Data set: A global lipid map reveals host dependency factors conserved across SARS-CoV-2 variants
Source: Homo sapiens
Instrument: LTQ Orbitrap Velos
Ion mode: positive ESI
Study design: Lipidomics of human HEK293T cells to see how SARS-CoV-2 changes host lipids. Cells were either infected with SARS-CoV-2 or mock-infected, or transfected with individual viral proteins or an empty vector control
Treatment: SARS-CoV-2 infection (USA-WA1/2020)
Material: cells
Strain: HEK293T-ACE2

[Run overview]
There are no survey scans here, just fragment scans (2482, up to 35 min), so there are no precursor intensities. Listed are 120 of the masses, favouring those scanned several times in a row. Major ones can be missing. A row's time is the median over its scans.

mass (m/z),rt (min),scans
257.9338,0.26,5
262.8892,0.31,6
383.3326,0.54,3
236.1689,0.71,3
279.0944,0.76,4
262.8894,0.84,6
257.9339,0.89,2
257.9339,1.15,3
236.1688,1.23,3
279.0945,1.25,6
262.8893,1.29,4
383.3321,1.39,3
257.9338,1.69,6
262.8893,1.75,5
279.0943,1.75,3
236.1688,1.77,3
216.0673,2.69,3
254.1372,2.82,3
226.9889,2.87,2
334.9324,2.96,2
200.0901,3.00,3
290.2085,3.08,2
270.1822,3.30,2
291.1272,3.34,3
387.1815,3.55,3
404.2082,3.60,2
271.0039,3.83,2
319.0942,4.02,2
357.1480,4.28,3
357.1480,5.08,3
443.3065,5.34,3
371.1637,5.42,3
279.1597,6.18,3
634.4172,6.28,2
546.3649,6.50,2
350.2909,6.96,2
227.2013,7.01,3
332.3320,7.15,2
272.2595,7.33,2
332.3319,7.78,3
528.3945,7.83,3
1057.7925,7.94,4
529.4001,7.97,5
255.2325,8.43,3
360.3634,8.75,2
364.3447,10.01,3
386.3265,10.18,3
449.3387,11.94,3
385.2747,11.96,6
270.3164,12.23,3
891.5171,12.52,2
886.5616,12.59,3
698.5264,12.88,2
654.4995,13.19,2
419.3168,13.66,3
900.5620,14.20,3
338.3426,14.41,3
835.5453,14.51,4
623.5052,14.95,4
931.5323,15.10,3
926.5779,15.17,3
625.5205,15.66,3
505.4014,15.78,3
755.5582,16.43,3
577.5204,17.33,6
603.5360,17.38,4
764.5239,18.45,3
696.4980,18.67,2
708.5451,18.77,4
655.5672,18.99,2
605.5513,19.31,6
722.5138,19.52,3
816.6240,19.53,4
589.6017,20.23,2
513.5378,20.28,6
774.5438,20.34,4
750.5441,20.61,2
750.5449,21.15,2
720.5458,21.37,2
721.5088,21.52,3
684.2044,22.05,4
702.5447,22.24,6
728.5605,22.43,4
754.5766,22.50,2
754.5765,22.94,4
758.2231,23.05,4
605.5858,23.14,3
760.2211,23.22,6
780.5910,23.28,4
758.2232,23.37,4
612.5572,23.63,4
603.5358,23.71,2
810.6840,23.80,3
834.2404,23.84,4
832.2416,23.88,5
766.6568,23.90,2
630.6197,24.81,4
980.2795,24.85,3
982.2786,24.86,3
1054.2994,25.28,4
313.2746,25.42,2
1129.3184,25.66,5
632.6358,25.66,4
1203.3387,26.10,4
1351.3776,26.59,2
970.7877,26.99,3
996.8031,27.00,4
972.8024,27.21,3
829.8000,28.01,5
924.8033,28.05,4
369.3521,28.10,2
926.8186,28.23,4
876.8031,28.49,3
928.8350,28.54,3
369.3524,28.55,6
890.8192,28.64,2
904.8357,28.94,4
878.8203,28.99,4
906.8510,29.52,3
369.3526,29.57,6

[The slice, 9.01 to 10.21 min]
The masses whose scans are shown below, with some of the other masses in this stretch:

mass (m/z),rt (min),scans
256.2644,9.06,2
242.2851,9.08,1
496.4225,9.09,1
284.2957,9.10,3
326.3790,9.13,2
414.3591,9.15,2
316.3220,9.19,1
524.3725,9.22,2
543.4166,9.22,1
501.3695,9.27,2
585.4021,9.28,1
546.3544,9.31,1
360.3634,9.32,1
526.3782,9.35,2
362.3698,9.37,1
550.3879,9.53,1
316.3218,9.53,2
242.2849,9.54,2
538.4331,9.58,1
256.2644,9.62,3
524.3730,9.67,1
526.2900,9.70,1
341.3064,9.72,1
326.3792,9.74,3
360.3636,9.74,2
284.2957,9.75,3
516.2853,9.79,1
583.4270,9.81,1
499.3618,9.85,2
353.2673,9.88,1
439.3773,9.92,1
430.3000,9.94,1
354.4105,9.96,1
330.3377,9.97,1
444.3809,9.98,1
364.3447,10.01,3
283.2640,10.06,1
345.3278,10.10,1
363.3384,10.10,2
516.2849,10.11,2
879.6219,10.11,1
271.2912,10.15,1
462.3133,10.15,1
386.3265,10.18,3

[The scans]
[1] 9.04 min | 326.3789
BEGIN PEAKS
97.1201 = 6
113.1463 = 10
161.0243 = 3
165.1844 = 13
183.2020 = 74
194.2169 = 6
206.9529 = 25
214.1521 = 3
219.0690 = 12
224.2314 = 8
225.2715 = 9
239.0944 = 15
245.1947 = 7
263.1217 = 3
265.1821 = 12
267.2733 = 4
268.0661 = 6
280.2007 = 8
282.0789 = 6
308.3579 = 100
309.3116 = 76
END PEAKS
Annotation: Best ion formula, uncertain: C22H48N+. A better scan would help confirm this. Much of the strong signal is not assigned to this ion.

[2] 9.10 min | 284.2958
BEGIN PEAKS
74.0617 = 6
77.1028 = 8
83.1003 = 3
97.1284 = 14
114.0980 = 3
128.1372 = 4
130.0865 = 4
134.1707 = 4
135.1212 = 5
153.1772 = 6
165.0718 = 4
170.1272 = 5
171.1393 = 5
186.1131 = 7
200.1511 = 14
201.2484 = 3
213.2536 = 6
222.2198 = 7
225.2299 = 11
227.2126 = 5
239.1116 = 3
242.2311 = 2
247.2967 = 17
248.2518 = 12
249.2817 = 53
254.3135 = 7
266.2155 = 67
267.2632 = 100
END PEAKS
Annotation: Best ion formula, uncertain: C18H38NO+. Much of the strong signal is not assigned to this ion.

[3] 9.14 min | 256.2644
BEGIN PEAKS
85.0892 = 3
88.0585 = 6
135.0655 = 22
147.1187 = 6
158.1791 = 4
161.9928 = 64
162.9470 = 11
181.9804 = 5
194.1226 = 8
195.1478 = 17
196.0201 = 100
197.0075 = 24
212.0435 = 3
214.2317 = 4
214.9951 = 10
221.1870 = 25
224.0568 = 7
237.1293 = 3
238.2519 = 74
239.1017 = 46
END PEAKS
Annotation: Best ion formula, uncertain: C16H34NO+. A better scan would help confirm this. Much of the strong signal is not assigned to this ion.

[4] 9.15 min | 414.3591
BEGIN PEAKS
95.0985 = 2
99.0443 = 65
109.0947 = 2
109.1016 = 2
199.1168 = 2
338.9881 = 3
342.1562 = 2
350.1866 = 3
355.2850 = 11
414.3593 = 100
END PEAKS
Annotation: Probably CAR 17:0, C24H48NO4, as [M]+.
Peak assignments: 99.0443 C5H7O2+; 355.2850 C21H39O4+; 414.3593 C24H48NO4+ precursor

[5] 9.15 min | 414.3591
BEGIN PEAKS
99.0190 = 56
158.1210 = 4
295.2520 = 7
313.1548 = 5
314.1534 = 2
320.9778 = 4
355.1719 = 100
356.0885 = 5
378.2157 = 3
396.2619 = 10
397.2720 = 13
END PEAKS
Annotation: Best ion formula, uncertain: C24H48NO4+. Much of the strong signal is not assigned to this ion.

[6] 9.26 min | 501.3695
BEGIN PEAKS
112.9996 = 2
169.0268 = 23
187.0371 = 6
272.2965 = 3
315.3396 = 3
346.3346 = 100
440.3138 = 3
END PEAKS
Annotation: Best ion formula, uncertain: C30H49N2O4+.
Peak assignments: 346.3346 C23H42N2+•
Possible structures for C30H48N2O4 [M+H]+ (probability): Vicenistatin, CNC1C(O)CC(OC2CC=C(C)CC(C)=CC=CCCC(C)CNC(=O)C=CC=CC2C)OC1C, p=41%; not listed, p=59%

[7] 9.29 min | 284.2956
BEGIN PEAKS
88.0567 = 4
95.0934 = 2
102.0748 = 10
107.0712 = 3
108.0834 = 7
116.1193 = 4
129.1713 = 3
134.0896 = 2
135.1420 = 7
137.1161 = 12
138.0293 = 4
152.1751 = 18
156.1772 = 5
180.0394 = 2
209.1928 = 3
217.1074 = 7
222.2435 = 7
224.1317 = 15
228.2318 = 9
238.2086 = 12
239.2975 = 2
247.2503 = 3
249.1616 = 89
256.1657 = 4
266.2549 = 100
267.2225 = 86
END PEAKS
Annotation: Best ion formula, uncertain: C18H38NO+. Much of the strong signal is not assigned to this ion.

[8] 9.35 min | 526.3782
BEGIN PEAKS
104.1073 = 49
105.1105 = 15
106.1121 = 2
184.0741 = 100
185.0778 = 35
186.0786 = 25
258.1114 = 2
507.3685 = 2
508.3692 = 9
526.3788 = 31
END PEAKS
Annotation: Best ion formula, uncertain: C26H55NO7P+. What was isolated is the M+2 isotope of that ion.

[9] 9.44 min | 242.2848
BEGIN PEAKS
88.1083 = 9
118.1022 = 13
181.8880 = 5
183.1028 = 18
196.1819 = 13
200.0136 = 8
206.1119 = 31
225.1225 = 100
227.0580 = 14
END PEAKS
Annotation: Composition C16H36N+; not identified further. Much of the strong signal is not assigned to this ion.

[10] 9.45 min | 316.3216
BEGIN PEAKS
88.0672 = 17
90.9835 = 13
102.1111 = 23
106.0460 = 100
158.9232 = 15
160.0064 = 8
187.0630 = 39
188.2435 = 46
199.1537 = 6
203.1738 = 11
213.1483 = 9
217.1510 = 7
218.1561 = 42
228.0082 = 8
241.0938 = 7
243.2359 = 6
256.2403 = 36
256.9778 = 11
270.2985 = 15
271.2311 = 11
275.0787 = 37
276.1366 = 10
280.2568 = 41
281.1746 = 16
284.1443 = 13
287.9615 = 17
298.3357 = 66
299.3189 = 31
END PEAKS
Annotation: Best ion formula, uncertain: C19H42NO2+. Much of the strong signal is not assigned to this ion.

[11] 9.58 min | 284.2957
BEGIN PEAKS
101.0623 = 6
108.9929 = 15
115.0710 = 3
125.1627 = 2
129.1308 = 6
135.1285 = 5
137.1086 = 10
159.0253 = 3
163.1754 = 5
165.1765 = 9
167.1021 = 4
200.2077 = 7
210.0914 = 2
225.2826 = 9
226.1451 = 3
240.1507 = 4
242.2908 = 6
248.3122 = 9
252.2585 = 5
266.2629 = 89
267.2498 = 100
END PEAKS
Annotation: Best ion formula, uncertain: C18H38NO+. Much of the strong signal is not assigned to this ion.

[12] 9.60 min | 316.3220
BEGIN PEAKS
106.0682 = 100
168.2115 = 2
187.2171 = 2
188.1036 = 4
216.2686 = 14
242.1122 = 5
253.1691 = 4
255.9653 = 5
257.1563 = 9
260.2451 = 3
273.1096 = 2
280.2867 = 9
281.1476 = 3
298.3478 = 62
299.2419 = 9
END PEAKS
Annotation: Best ion formula, uncertain: C19H42NO2+. Much of the strong signal is not assigned to this ion.

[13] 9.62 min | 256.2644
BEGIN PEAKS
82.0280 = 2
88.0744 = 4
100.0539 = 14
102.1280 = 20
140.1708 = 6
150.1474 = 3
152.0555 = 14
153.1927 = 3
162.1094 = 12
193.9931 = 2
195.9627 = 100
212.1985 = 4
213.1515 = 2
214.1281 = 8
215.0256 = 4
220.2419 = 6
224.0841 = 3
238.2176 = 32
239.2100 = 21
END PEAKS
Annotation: Composition C16H34NO+; not identified further. A better scan would help confirm this. Much of the strong signal is not assigned to this ion.

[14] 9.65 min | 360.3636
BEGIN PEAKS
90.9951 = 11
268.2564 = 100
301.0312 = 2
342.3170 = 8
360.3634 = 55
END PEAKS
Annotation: Best ion formula, uncertain: C25H46N+. Much of the strong signal is not assigned to this ion.

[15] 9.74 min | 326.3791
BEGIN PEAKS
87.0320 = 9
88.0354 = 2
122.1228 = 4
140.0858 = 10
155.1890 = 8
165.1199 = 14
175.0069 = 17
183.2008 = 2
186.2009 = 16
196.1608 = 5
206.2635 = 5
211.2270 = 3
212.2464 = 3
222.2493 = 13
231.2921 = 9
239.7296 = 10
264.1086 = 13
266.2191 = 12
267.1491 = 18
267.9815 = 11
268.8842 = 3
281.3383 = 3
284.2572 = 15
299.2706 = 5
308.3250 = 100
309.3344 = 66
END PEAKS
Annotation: Best ion formula, uncertain: C22H48N+. Much of the strong signal is not assigned to this ion.

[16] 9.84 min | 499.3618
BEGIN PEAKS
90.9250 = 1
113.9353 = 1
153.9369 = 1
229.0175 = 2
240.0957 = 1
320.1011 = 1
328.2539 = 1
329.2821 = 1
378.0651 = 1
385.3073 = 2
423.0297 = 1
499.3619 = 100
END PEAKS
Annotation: Best ion formula, uncertain: C26H52NaO7+. Another ion of the same compound would help confirm this.

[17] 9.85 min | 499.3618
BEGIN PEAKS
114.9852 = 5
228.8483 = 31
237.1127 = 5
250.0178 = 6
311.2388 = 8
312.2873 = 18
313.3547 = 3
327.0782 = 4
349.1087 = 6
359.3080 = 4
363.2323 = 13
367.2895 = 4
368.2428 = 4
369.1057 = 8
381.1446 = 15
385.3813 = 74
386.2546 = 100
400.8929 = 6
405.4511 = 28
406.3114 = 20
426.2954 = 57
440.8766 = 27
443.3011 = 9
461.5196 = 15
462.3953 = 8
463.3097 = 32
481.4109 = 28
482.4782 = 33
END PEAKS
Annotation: Best ion formula, uncertain: C26H52NaO7+. Another ion of the same compound would help confirm this.

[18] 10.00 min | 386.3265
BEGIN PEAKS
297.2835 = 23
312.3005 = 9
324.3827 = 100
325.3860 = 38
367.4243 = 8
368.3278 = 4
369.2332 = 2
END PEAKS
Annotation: Best ion formula, uncertain: C22H44NO4+. A better scan would help confirm this. Much of the strong signal is not assigned to this ion.

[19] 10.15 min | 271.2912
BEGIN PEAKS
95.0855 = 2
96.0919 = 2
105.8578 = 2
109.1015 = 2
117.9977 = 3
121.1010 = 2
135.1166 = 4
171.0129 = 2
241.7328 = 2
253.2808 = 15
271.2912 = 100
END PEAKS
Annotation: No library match. Formula: undetermined. Precursor loses H2O to 253.2808.

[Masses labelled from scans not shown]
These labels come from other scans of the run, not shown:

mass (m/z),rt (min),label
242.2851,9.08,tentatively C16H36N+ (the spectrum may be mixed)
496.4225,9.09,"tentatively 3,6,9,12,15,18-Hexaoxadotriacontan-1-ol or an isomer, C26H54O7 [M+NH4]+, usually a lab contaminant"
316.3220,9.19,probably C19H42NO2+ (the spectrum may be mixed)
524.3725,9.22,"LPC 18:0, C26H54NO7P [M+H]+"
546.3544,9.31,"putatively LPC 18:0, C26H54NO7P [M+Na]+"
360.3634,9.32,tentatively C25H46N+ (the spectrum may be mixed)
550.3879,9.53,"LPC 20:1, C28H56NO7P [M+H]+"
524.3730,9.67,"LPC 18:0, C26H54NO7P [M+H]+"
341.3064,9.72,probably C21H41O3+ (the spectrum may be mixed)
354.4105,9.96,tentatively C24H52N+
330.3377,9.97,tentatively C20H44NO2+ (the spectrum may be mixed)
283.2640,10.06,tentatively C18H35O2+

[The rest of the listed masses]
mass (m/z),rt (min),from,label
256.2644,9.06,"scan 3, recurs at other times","tentatively C16H34NO+ (the spectrum may be mixed) (perhaps background, or a peak's tail)"
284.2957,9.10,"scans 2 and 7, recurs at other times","tentatively C18H38NO+ (the spectrum may be mixed) (perhaps background, or a peak's tail)"
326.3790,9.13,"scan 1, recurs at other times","tentatively C22H48N+ (the spectrum may be mixed) (perhaps background, or a peak's tail)"
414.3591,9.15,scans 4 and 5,"likely CAR 17:0, C24H48NO4 [M]+"
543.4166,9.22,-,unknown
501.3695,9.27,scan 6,tentatively C30H49N2O4+
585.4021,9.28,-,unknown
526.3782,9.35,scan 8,perhaps an isotope peak of C26H55NO7P+
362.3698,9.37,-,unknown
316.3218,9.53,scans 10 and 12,tentatively C19H42NO2+ (the spectrum may be mixed)
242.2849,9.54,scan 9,probably C16H36N+ (the spectrum may be mixed)
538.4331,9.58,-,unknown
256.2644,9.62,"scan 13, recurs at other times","probably C16H34NO+ (the spectrum may be mixed) (perhaps background, or a peak's tail)"
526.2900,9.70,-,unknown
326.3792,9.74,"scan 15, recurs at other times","tentatively C22H48N+ (the spectrum may be mixed) (perhaps background, or a peak's tail)"
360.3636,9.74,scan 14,tentatively C25H46N+ (the spectrum may be mixed)
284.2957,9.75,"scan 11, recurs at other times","tentatively C18H38NO+ (the spectrum may be mixed) (perhaps background, or a peak's tail)"
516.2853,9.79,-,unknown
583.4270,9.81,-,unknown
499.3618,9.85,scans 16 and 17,tentatively C26H52NaO7+
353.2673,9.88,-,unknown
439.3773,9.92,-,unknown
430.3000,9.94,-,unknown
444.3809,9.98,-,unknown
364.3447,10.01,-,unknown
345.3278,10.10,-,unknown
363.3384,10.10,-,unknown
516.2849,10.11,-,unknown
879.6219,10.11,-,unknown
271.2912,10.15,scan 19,unknown
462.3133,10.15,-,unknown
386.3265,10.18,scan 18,tentatively C22H44NO4+ (the spectrum may be mixed)